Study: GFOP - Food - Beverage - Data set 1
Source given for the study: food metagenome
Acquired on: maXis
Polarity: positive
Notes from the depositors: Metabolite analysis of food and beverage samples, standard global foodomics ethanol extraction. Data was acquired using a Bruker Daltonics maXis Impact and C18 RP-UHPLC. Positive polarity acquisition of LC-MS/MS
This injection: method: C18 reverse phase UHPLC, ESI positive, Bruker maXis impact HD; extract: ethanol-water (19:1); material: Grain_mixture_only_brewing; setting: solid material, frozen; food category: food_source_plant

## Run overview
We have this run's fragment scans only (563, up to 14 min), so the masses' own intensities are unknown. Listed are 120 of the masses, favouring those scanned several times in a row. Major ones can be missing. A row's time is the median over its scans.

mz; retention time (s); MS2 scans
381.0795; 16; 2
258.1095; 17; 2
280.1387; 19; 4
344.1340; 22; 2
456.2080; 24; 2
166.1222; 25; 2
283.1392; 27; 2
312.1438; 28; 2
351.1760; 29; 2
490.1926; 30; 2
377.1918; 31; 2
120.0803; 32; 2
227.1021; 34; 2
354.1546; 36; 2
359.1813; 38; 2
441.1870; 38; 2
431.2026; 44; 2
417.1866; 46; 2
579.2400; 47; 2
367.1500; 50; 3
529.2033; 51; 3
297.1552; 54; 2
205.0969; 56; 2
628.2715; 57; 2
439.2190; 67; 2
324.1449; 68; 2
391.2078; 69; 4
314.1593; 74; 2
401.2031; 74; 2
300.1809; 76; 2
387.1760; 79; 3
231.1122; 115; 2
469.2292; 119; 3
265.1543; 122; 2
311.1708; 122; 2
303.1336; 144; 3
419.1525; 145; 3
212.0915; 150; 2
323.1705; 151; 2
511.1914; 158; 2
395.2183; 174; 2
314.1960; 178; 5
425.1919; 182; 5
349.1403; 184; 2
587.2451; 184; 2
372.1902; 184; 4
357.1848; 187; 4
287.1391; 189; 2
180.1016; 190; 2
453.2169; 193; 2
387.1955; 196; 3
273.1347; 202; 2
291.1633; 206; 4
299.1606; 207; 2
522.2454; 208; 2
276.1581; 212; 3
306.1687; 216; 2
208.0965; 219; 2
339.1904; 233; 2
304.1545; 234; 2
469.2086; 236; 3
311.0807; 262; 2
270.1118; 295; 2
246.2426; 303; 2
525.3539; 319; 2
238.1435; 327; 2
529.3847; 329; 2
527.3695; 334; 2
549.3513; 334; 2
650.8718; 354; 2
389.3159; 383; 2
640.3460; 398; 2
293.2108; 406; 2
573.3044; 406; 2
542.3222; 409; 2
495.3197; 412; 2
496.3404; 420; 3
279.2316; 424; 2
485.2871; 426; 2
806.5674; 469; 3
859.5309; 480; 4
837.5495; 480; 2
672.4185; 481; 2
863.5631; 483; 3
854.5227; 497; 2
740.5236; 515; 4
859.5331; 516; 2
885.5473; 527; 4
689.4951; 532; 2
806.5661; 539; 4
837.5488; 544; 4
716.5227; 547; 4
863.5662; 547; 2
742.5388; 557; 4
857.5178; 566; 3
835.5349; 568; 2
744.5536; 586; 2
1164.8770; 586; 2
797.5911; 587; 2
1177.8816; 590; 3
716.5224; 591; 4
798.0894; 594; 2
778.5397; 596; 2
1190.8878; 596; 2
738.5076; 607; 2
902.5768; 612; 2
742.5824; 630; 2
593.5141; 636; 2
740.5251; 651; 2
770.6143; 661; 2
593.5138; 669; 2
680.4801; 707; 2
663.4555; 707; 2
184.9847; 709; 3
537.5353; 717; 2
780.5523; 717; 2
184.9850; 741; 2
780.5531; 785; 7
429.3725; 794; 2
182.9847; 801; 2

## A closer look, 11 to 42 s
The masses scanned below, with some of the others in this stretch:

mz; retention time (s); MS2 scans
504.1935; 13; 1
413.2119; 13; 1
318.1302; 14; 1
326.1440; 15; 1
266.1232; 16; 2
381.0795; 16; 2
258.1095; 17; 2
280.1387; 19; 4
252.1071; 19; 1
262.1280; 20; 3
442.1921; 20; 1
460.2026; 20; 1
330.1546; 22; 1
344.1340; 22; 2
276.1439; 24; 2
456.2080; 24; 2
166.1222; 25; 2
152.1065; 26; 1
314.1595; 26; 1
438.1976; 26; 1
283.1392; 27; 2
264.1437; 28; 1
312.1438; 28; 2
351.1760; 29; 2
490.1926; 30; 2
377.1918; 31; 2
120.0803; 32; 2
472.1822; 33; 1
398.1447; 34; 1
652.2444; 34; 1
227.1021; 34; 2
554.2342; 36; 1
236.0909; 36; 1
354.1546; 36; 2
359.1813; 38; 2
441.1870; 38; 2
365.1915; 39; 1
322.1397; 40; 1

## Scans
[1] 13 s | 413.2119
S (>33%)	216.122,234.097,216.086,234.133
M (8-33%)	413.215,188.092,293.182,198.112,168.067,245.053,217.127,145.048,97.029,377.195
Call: Ion C16H33N2O10+, likely [M+H]+ of C16H32N2O10; structure open. A better scan would help confirm this.
Assigned peaks:
  m/z 97.029 C5H5O2+
  m/z 145.048 C6H9O4+
  m/z 188.092 C8H14NO4+
  m/z 198.112 C10H16NO3+
  m/z 216.086 C9H14NO5+
  m/z 216.122 C10H18NO4+
  m/z 234.097 C9H16NO6+
  m/z 234.133 C10H20NO5+
  m/z 413.215 C16H33N2O10+ precursor

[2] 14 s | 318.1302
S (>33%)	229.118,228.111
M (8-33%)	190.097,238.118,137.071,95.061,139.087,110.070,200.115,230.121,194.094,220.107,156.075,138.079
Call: Ion C12H20N3O7+, likely [M+H]+ of C12H19N3O7; structure open. Class: Carboxylic acids and derivatives.
Assigned peaks:
  m/z 95.061 C5H7N2+
  m/z 110.070 C5H8N3+
  m/z 137.071 C7H9N2O+
  m/z 139.087 C7H11N2O+
  m/z 156.075 C6H10N3O2+
  m/z 190.097 C10H12N3O+
  m/z 220.107 C11H14N3O2+
  m/z 229.118 C10H17N2O4+ (loss of C2H3NO3)
  m/z 238.118 C11H16N3O3+ (loss of CH4O4)
Chance of each structure for C12H19N3O7 [M+H]+:
  N-(1-Deoxy-1-fructosyl)histidine, O=C(O)C(Cc1c[nH]cn1)NCC1(O)OC(CO)C(O)C1O 18%
  <small>D</small>-Fructose-<small>L</small>-histidine, O=C(O)C(Cc1cnc[nH]1)NCC(=O)C(O)C(O)C(O)CO 6%
  O=C(O)C(Cc1cnc[nH]1)NCC1(O)OCC(O)C(O)C1O 3%
  not listed 73%

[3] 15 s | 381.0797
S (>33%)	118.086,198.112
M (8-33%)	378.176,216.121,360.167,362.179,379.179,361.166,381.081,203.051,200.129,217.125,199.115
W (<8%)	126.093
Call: Ion formula C15H18NaO10+; adduct and structure open. A better scan would help confirm this. Some main peaks are unassigned, so the spectrum may be mixed.

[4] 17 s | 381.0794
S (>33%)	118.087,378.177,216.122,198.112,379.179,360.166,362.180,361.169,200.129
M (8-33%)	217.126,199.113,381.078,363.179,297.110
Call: Tentative composition C15H18NaO10+. A better scan would help confirm this. Some main peaks are unassigned, so the spectrum may be mixed.

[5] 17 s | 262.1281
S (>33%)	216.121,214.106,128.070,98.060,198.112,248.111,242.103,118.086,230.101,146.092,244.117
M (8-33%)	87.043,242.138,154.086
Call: Ion formula C11H20NO6+; adduct and structure open. Class: Carboxylic acids and derivatives.
Assigned peaks:
  m/z 87.043 C4H7O2+
  m/z 98.060 C5H8NO+
  m/z 118.086 C5H12NO2+
  m/z 128.070 C6H10NO2+
  m/z 154.086 C8H12NO2+
  m/z 198.112 C10H16NO3+ (loss of CH2O2 + H2O)
  m/z 214.106 C10H16NO4+ (loss of CH4O2)
  m/z 216.121 C10H18NO4+ (loss of CH2O2)
  m/z 230.101 C10H16NO5+ (loss of CH4O)
  m/z 244.117 C11H18NO5+ (loss of H2O)
  m/z 248.111 C10H18NO6+ (loss of CH2)

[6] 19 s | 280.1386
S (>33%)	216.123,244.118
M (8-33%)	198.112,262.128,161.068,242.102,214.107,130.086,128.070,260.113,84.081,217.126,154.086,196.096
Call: Ion C11H22NO7+, likely [M+H]+ of C11H21NO7; structure open. Class: Carboxylic acids and derivatives.
Assigned peaks:
  m/z 84.081 C5H10N+
  m/z 128.070 C6H10NO2+
  m/z 130.086 C6H12NO2+
  m/z 154.086 C8H12NO2+
  m/z 196.096 C10H14NO3+
  m/z 198.112 C10H16NO3+
  m/z 214.107 C10H16NO4+
  m/z 216.123 C10H18NO4+ (loss of CH2O2 + H2O)
  m/z 244.118 C11H18NO5+ (loss of 2 H2O)
  m/z 262.128 C11H20NO6+ (loss of H2O)
Chance of each structure for C11H21NO7 [M+H]+:
  CC(C)C(NCC(=O)C(O)C(O)C(O)CO)C(=O)O 22%
  N-(1-Deoxy-1-fructosyl)valine, CC(C)C(NCC1(O)OC(CO)C(O)C1O)C(=O)O 20%
  N-(1-deoxy-fructopyranos-1-yl)-valine betaine, CC(C)C(NCC1(O)OCC(O)C(O)C1O)C(=O)O 19%
  CC(C)C(NC(C=O)C(O)C(O)C(O)CO)C(=O)O 8%
  not listed 31%

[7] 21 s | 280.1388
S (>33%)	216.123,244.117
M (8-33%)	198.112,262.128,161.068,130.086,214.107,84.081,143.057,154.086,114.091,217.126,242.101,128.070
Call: Ion C11H22NO7+, likely [M+H]+ of C11H21NO7; structure open. Class: Carboxylic acids and derivatives.
Assigned peaks:
  m/z 84.081 C5H10N+
  m/z 114.091 C6H12NO+
  m/z 128.070 C6H10NO2+
  m/z 130.086 C6H12NO2+
  m/z 154.086 C8H12NO2+
  m/z 198.112 C10H16NO3+
  m/z 214.107 C10H16NO4+
  m/z 216.123 C10H18NO4+ (loss of CH2O2 + H2O)
  m/z 244.117 C11H18NO5+ (loss of 2 H2O)
  m/z 262.128 C11H20NO6+ (loss of H2O)
Chance of each structure for C11H21NO7 [M+H]+:
  CC(C)C(NCC(=O)C(O)C(O)C(O)CO)C(=O)O 22%
  N-(1-Deoxy-1-fructosyl)valine, CC(C)C(NCC1(O)OC(CO)C(O)C1O)C(=O)O 20%
  N-(1-deoxy-fructopyranos-1-yl)-valine betaine, CC(C)C(NCC1(O)OCC(O)C(O)C1O)C(=O)O 19%
  CC(C)C(NC(C=O)C(O)C(O)C(O)CO)C(=O)O 8%
  not listed 31%

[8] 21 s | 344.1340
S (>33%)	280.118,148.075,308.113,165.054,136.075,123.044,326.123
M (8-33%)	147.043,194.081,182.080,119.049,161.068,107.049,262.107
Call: Likely N-Fructosyl tyrosine, O=C(O)C(Cc1ccc(O)cc1)NCC1(O)OC(CO)C(O)C1O or a close isomer (C15H21NO8, [M+H]+). Class: Carboxylic acids and derivatives.
Assigned peaks:
  m/z 107.049 C7H7O+
  m/z 119.049 C8H7O+
  m/z 123.044 C7H7O2+
  m/z 136.075 C8H10NO+
  m/z 147.043 C9H7O2+
  m/z 148.075 C9H10NO+
  m/z 165.054 C9H9O3+
  m/z 182.080 C9H12NO3+
  m/z 194.081 C10H12NO3+
  m/z 262.107 C14H16NO4+
  m/z 280.118 C14H18NO5+ (loss of CH2O2 + H2O)
  m/z 308.113 C15H18NO6+ (loss of 2 H2O)
  m/z 326.123 C15H20NO7+ (loss of H2O)
Chance of each structure for C15H21NO8 [M+H]+:
  N-(1-deoxy-fructopyranos-1-yl)-tyrosine betaine, O=C(O)C(Cc1ccc(O)cc1)NCC1(O)OCC(O)C(O)C1O 16%
  N-Fructosyl tyrosine, O=C(O)C(Cc1ccc(O)cc1)NCC1(O)OC(CO)C(O)C1O 16%
  O=C(O)C(Cc1ccc(O)cc1)NCC(=O)C(O)C(O)C(O)CO 4%
  not listed 64%

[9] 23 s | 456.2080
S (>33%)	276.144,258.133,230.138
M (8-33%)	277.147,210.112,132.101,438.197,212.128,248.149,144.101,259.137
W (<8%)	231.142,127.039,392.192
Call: Ion C18H34NO12+, likely [M+H]+ of C18H33NO12; structure open.
Assigned peaks:
  m/z 127.039 C6H7O3+
  m/z 132.101 C6H14NO2+
  m/z 144.101 C7H14NO2+
  m/z 210.112 C11H16NO3+
  m/z 212.128 C11H18NO3+
  m/z 230.138 C11H20NO4+
  m/z 248.149 C11H22NO5+
  m/z 258.133 C12H20NO5+
  m/z 276.144 C12H22NO6+
  m/z 392.192 C17H30NO9+ (loss of CH2O2 + H2O)
  m/z 438.197 C18H32NO11+ (loss of H2O)
Chance of each structure for C18H33NO12 [M+H]+:
  CC(C)CC(NCC1(O)OCC(O)C(OC2OC(CO)C(O)C(O)C2O)C1O)C(=O)O 23%
  CC(C)CC(NCC1(O)OC(CO)C(OC2OC(CO)C(O)C(O)C2O)C1O)C(=O)O 13%
  not listed 64%

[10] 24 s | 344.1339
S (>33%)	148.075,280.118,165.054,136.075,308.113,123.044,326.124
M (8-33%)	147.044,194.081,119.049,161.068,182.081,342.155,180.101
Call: Likely N-Fructosyl tyrosine, O=C(O)C(Cc1ccc(O)cc1)NCC1(O)OC(CO)C(O)C1O or a close isomer (C15H21NO8, [M+H]+). Class: Carboxylic acids and derivatives.
Assigned peaks:
  m/z 119.049 C8H7O+
  m/z 123.044 C7H7O2+
  m/z 136.075 C8H10NO+
  m/z 147.044 C9H7O2+
  m/z 148.075 C9H10NO+
  m/z 165.054 C9H9O3+
  m/z 180.101 C10H14NO2+
  m/z 182.081 C9H12NO3+
  m/z 194.081 C10H12NO3+
  m/z 280.118 C14H18NO5+ (loss of CH2O2 + H2O)
  m/z 308.113 C15H18NO6+ (loss of 2 H2O)
  m/z 326.124 C15H20NO7+ (loss of H2O)
Chance of each structure for C15H21NO8 [M+H]+:
  N-(1-deoxy-fructopyranos-1-yl)-tyrosine betaine, O=C(O)C(Cc1ccc(O)cc1)NCC1(O)OCC(O)C(O)C1O 16%
  N-Fructosyl tyrosine, O=C(O)C(Cc1ccc(O)cc1)NCC1(O)OC(CO)C(O)C1O 16%
  O=C(O)C(Cc1ccc(O)cc1)NCC(=O)C(O)C(O)C(O)CO 4%
  not listed 64%

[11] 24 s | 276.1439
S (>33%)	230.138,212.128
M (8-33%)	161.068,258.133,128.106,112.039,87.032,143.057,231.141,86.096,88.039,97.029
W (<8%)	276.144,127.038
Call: Ion formula C12H22NO6+; adduct and structure open. Class: Carboxylic acids and derivatives.
Assigned peaks:
  m/z 86.096 C5H12N+
  m/z 88.039 C3H6NO2+
  m/z 97.029 C5H5O2+
  m/z 112.039 C5H6NO2+
  m/z 127.038 C6H7O3+
  m/z 128.106 C7H14NO+
  m/z 212.128 C11H18NO3+ (loss of CH2O2 + H2O)
  m/z 230.138 C11H20NO4+ (loss of CH2O2)
  m/z 258.133 C12H20NO5+ (loss of H2O)
  m/z 276.144 C12H22NO6+ precursor

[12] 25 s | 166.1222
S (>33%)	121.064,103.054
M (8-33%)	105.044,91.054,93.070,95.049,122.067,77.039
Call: Ion formula C10H16NO+; adduct and structure open.
Assigned peaks:
  m/z 77.039 C6H5+ (loss of C4H11NO)
  m/z 91.054 C7H7+ (loss of C3H9NO)
  m/z 93.070 C7H9+ (loss of C3H7NO)
  m/z 95.049 C6H7O+ (loss of C4H9N)
  m/z 103.054 C8H7+
  m/z 121.064 C8H9O+ (loss of C2H7N)

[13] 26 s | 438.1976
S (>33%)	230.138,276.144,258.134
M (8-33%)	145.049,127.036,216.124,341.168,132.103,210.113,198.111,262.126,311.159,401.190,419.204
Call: Elutes with scan 9, and the two masses fit one molecule, C18H33NO12, as [M+H]+ there and [M+H-H2O]+ here. The ion is then C18H32NO11+.
Assigned peaks:
  m/z 132.103 C6H14NO2+
  m/z 145.049 C6H9O4+
  m/z 198.111 C10H16NO3+
  m/z 210.113 C11H16NO3+
  m/z 216.124 C10H18NO4+
  m/z 230.138 C11H20NO4+
  m/z 258.134 C12H20NO5+
  m/z 262.126 C11H20NO6+
  m/z 276.144 C12H22NO6+

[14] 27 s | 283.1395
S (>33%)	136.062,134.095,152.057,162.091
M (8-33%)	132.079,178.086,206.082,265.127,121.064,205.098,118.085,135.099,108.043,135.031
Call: Ion C12H19N4O4+, likely [M+H]+ of C12H18N4O4; structure open. Class: Carboxylic acids and derivatives. A better scan would help confirm this.
Assigned peaks:
  m/z 108.043 C6H6NO+
  m/z 118.085 C5H12NO2+
  m/z 121.064 C8H9O+
  m/z 134.095 C9H12N+
  m/z 162.091 C10H12NO+
  m/z 178.086 C10H12NO2+
  m/z 205.098 C11H13N2O2+ (loss of CH6N2O2)
  m/z 206.082 C11H12NO3+ (loss of CH7N3O)
  m/z 265.127 C12H17N4O3+ (loss of H2O)

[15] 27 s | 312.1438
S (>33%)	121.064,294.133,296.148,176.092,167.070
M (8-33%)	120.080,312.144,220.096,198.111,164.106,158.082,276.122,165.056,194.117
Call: Ion formula C15H22NO6+; adduct and structure open.
Assigned peaks:
  m/z 120.080 C8H10N+
  m/z 121.064 C8H9O+
  m/z 158.082 C7H12NO3+
  m/z 164.106 C10H14NO+
  m/z 167.070 C9H11O3+
  m/z 176.092 C7H14NO4+
  m/z 194.117 C11H16NO2+
  m/z 198.111 C10H16NO3+
  m/z 220.096 C12H14NO3+ (loss of C3H8O3)
  m/z 276.122 C15H18NO4+ (loss of 2 H2O)
  m/z 294.133 C15H20NO5+ (loss of H2O)
  m/z 312.144 C15H22NO6+ precursor

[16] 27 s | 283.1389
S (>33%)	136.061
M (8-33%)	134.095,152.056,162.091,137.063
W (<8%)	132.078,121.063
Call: Ion C12H19N4O4+, likely [M+H]+ of C12H18N4O4; structure open. A better scan would help confirm this.
Assigned peaks:
  m/z 121.063 C8H9O+
  m/z 134.095 C9H12N+
  m/z 136.061 C4H10NO4+
  m/z 162.091 C10H12NO+

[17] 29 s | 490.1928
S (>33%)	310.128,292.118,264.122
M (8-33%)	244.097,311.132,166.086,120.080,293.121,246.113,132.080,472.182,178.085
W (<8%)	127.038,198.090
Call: Ion C21H32NO12+, likely [M+H]+ of C21H31NO12; structure open. Class: Carboxylic acids and derivatives.
Assigned peaks:
  m/z 120.080 C8H10N+
  m/z 127.038 C6H7O3+
  m/z 132.080 C9H10N+
  m/z 166.086 C9H12NO2+
  m/z 178.085 C10H12NO2+
  m/z 198.090 C13H12NO+
  m/z 244.097 C14H14NO3+
  m/z 246.113 C14H16NO3+
  m/z 264.122 C14H18NO4+
  m/z 292.118 C15H18NO5+
  m/z 310.128 C15H20NO6+
  m/z 472.182 C21H30NO11+ (loss of H2O)
Chance of each structure for C21H31NO12 [M+H]+:
  O=C(O)C(Cc1ccccc1)NCC1(O)OCC(O)C(OC2OC(CO)C(O)C(O)C2O)C1O 24%
  O=C(O)C(Cc1ccccc1)NCC1(O)OC(CO)C(OC2OC(CO)C(O)C(O)C2O)C1O (in silico) 6%
  not listed 70%

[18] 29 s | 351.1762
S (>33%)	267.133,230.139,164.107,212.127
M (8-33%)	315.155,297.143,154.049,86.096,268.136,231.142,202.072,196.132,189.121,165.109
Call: Ion C14H27N2O8+, likely [M+H]+ of C14H26N2O8; structure open. Class: Carboxylic acids and derivatives.
Assigned peaks:
  m/z 86.096 C5H12N+
  m/z 154.049 C7H8NO3+
  m/z 164.107 C10H14NO+
  m/z 189.121 C8H17N2O3+
  m/z 196.132 C11H18NO2+
  m/z 212.127 C11H18NO3+
  m/z 230.139 C11H20NO4+
  m/z 267.133 C13H19N2O4+
  m/z 297.143 C14H21N2O5+ (loss of 3 H2O)
  m/z 315.155 C14H23N2O6+ (loss of 2 H2O)
Chance of each structure for C14H26N2O8 [M+H]+:
  CC(C)CC(NCC(=O)C(O)C(O)C(O)CO)C(=O)NCC(=O)O (in silico) 10%
  CCC(C)C(NCC(=O)C(O)C(O)C(O)CO)C(=O)NCC(=O)O (in silico) 4%
  not listed 86%

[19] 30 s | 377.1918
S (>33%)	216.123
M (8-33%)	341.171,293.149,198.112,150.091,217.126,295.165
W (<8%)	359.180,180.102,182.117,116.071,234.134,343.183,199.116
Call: Ion C16H29N2O8+, likely [M+H]+ of C16H28N2O8; structure open. Class: Carboxylic acids and derivatives.
Assigned peaks:
  m/z 116.071 C5H10NO2+
  m/z 150.091 C9H12NO+
  m/z 180.102 C10H14NO2+
  m/z 182.117 C10H16NO2+
  m/z 198.112 C10H16NO3+
  m/z 216.123 C10H18NO4+
  m/z 234.134 C10H20NO5+
  m/z 293.149 C15H21N2O4+
  m/z 295.165 C15H23N2O4+
  m/z 341.171 C16H25N2O6+ (loss of 2 H2O)
  m/z 359.180 C16H27N2O7+ (loss of H2O)
Chance of each structure for C16H28N2O8 [M+H]+:
  CC(C)C(NCC(=O)C(O)C(O)C(O)CO)C(=O)N1CCCC1C(=O)O (in silico) 14%
  not listed 86%

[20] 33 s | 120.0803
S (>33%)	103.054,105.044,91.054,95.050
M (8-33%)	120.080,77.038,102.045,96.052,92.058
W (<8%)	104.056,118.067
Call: Ion formula C8H10N+; adduct and structure open.
Assigned peaks:
  m/z 77.038 C6H5+ (loss of C2H5N)
  m/z 91.054 C7H7+ (loss of CH3N)
  m/z 103.054 C8H7+ (loss of NH3)
  m/z 120.080 C8H10N+ precursor

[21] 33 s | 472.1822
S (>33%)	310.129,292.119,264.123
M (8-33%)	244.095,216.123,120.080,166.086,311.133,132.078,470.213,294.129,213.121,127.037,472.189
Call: Comes out with scan 17, and the two masses fit one molecule, C21H31NO12, as [M+H]+ there and [M+H-H2O]+ here. That would make the ion C21H30NO11+.
Assigned peaks:
  m/z 120.080 C8H10N+
  m/z 166.086 C9H12NO2+
  m/z 216.123 C10H18NO4+
  m/z 244.095 C14H14NO3+
  m/z 264.123 C14H18NO4+
  m/z 292.119 C15H18NO5+
  m/z 310.129 C15H20NO6+
Chance of each structure:
  O=C(O)C(Cc1ccccc1)NCC1(O)OCC(O)C(OC2OC(CO)C(O)C(O)C2O)C1O as [M+H-H2O]+ 19%
  O=C(O)C(Cc1ccccc1)NCC12OCC3OC(CO)(OCC(O1)C(O)C2O)C(O)C3O as [M+H]+ (in silico) 3%
  not listed 78%

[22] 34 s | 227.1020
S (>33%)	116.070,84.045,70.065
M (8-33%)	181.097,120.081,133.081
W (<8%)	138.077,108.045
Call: [M+H]+ of C10H14N2O4; a weak lead is PyroGlu-Pro, O=C1CCC(C(=O)N2CCCC2C(=O)O)N1 or something close to it. Class: Carboxylic acids and derivatives.
Assigned peaks:
  m/z 70.065 C4H8N+
  m/z 84.045 C4H6NO+
  m/z 108.045 C6H6NO+
  m/z 116.070 C5H10NO2+
  m/z 120.081 C8H10N+
  m/z 181.097 C9H13N2O2+ (loss of CH2O2)

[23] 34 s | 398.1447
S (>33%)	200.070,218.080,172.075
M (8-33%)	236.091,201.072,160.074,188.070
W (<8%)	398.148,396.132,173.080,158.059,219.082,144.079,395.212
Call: Ion C18H24NO9+, likely [M+H]+ of C18H23NO9; structure open.
Assigned peaks:
  m/z 144.079 C10H10N+
  m/z 158.059 C10H8NO+
  m/z 160.074 C10H10NO+
  m/z 172.075 C11H10NO+
  m/z 188.070 C11H10NO2+
  m/z 200.070 C12H10NO2+
  m/z 218.080 C12H12NO3+
  m/z 236.091 C12H14NO4+

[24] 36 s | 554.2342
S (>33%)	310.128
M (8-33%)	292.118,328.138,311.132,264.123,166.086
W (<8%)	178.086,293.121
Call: Tentative formulas, best first: C23H41NO12P+, score 0.15.

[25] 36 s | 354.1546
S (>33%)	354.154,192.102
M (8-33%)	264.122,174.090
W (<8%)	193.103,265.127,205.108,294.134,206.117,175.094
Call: Ion C17H24NO7+, likely [M+H]+ of C17H23NO7; structure open.
Assigned peaks:
  m/z 174.090 C11H12NO+
  m/z 192.102 C11H14NO2+
  m/z 206.117 C12H16NO2+
  m/z 264.122 C14H18NO4+ (loss of C3H6O3)
  m/z 294.134 C15H20NO5+ (loss of C2H4O2)
  m/z 354.154 C17H24NO7+ precursor

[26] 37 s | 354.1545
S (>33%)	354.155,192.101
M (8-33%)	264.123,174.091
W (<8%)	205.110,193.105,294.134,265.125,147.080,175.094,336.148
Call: Ion C17H24NO7+, likely [M+H]+ of C17H23NO7; structure open.
Assigned peaks:
  m/z 147.080 C10H11O+
  m/z 174.091 C11H12NO+
  m/z 192.101 C11H14NO2+
  m/z 264.123 C14H18NO4+ (loss of C3H6O3)
  m/z 294.134 C15H20NO5+ (loss of C2H4O2)
  m/z 354.155 C17H24NO7+ precursor

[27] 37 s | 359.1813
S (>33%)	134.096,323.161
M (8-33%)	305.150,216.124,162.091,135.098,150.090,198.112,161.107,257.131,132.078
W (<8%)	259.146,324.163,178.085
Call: Ion C16H27N2O7+, likely [M+H]+ of C16H26N2O7; structure open.
Assigned peaks:
  m/z 134.096 C9H12N+
  m/z 150.090 C9H12NO+
  m/z 161.107 C10H13N2+
  m/z 162.091 C10H12NO+
  m/z 178.085 C10H12NO2+
  m/z 198.112 C10H16NO3+
  m/z 216.124 C10H18NO4+
  m/z 305.150 C16H21N2O4+ (loss of 3 H2O)
  m/z 323.161 C16H23N2O5+ (loss of 2 H2O)
Chance of each structure for C16H26N2O7 [M+H]+:
  O=Cc1ccc(CO)n1CCCCNCC(=O)C(O)C(O)C(O)CO (in silico) 15%
  not listed 85%

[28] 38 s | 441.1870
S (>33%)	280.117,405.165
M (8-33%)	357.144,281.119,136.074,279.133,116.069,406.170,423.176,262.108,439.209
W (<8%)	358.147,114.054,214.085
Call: Ion C20H29N2O9+, likely [M+H]+ of C20H28N2O9; structure open. Class: Carboxylic acids and derivatives.
Assigned peaks:
  m/z 114.054 C5H8NO2+
  m/z 116.069 C5H10NO2+
  m/z 136.074 C8H10NO+
  m/z 214.085 C13H12NO2+
  m/z 279.133 C14H19N2O4+
  m/z 280.117 C14H18NO5+
  m/z 357.144 C19H21N2O5+
  m/z 405.165 C20H25N2O7+ (loss of 2 H2O)
  m/z 423.176 C20H27N2O8+ (loss of H2O)
Chance of each structure for C20H28N2O9 [M+H]+:
  O=C(CNC(Cc1ccc(O)cc1)C(=O)N1CCCC1C(=O)O)C(O)C(O)C(O)CO (in silico) 7%
  O=C(O)C1CCCN1C(=O)C(Cc1ccc(O)cc1)NCC1(O)OC(CO)C(O)C1O (in silico) 6%
  not listed 87%

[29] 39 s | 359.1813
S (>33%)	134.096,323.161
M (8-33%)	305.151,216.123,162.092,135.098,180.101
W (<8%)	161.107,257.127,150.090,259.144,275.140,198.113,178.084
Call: Ion C16H27N2O7+, likely [M+H]+ of C16H26N2O7; structure open.
Assigned peaks:
  m/z 134.096 C9H12N+
  m/z 150.090 C9H12NO+
  m/z 161.107 C10H13N2+
  m/z 162.092 C10H12NO+
  m/z 180.101 C10H14NO2+
  m/z 198.113 C10H16NO3+
  m/z 216.123 C10H18NO4+
  m/z 257.127 C15H17N2O2+
  m/z 259.144 C15H19N2O2+
  m/z 275.140 C15H19N2O3+
  m/z 305.151 C16H21N2O4+ (loss of 3 H2O)
  m/z 323.161 C16H23N2O5+ (loss of 2 H2O)
Chance of each structure for C16H26N2O7 [M+H]+:
  O=Cc1ccc(CO)n1CCCCNCC(=O)C(O)C(O)C(O)CO (in silico) 15%
  not listed 85%

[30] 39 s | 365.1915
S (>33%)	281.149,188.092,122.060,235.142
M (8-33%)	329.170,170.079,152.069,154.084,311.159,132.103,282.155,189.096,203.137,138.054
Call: Ion C15H29N2O8+, likely [M+H]+ of C15H28N2O8; structure open. Class: Carboxylic acids and derivatives.
Assigned peaks:
  m/z 122.060 C7H8NO+
  m/z 132.103 C6H14NO2+
  m/z 138.054 C7H8NO2+
  m/z 152.069 C8H10NO2+
  m/z 154.084 C8H12NO2+
  m/z 170.079 C8H12NO3+
  m/z 188.092 C8H14NO4+
  m/z 203.137 C9H19N2O3+
  m/z 235.142 C13H19N2O2+
  m/z 281.149 C14H21N2O4+
  m/z 311.159 C15H23N2O5+ (loss of 3 H2O)
  m/z 329.170 C15H25N2O6+ (loss of 2 H2O)
Chance of each structure for C15H28N2O8 [M+H]+:
  CC(C)CC(NC(=O)C(C)NCC(=O)C(O)C(O)C(O)CO)C(=O)O (in silico) 8%
  CC(C)CC(NC(=O)C(C)NC(C=O)C(O)C(O)C(O)CO)C(=O)O (in silico) 4%
  not listed 88%

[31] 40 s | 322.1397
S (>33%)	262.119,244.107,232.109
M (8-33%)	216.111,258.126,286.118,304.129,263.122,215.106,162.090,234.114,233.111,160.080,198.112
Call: Ion C15H20N3O5+, likely [M+H]+ of C15H19N3O5; structure open.
Assigned peaks:
  m/z 162.090 C10H12NO+
  m/z 198.112 C10H16NO3+
  m/z 215.106 C14H15O2+
  m/z 216.111 C12H14N3O+
  m/z 244.107 C13H14N3O2+ (loss of C2H6O3)
  m/z 286.118 C15H16N3O3+ (loss of 2 H2O)
  m/z 304.129 C15H18N3O4+ (loss of H2O)

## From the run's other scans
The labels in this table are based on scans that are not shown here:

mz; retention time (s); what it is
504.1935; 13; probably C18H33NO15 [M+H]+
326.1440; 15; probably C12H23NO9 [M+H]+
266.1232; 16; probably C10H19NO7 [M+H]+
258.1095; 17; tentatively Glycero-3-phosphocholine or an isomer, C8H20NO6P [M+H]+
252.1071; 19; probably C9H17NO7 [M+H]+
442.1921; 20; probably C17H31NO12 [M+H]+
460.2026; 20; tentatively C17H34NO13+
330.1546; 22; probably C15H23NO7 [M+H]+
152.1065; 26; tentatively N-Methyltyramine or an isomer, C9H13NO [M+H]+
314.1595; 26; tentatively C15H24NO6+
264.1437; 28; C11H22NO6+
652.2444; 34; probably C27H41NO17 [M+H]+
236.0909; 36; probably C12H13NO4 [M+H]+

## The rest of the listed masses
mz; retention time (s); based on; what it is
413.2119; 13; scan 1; probably C16H32N2O10 [M+H]+
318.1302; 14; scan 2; probably C12H19N3O7 [M+H]+
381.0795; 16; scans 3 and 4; probably C15H18NaO10+ (the spectrum may be mixed)
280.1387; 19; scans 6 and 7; probably C11H21NO7 [M+H]+
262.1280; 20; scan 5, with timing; probably [M+H-H2O]+ of the molecule that gives 280.1387 (C11H21NO7)
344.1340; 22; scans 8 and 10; likely N-Fructosyl tyrosine or an isomer, C15H21NO8 [M+H]+
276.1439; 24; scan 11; C12H22NO6+
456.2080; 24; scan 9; probably C18H33NO12 [M+H]+
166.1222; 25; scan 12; C10H16NO+
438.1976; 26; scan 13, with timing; probably [M+H-H2O]+ of the molecule that gives 456.2080 (C18H33NO12)
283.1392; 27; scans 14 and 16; probably C12H18N4O4 [M+H]+
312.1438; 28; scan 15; C15H22NO6+
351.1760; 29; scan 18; probably C14H26N2O8 [M+H]+
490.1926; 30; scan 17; probably C21H31NO12 [M+H]+
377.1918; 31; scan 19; probably C16H28N2O8 [M+H]+
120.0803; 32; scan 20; C8H10N+
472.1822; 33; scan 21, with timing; probably [M+H-H2O]+ of the molecule that gives 490.1926 (C21H31NO12)
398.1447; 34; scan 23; probably C18H23NO9 [M+H]+
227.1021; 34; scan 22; tentatively PyroGlu-Pro or an isomer, C10H14N2O4 [M+H]+
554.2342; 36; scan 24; not assigned
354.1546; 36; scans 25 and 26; probably C17H23NO7 [M+H]+
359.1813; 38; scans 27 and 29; probably C16H26N2O7 [M+H]+
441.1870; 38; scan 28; probably C20H28N2O9 [M+H]+
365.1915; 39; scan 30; probably C15H28N2O8 [M+H]+
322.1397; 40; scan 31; probably C15H19N3O5 [M+H]+

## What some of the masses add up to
- At 19 s, 2 masses probably come from one molecule, C11H21NO7: 280.1387 [M+H]+ and 262.1280 [M+H-H2O]+.
- At 24 s, 2 masses probably come from one molecule, C18H33NO12: 456.2080 [M+H]+ and 438.1976 [M+H-H2O]+.
- At 30 s, 2 masses probably come from one molecule, C21H31NO12: 490.1926 [M+H]+ and 472.1822 [M+H-H2O]+.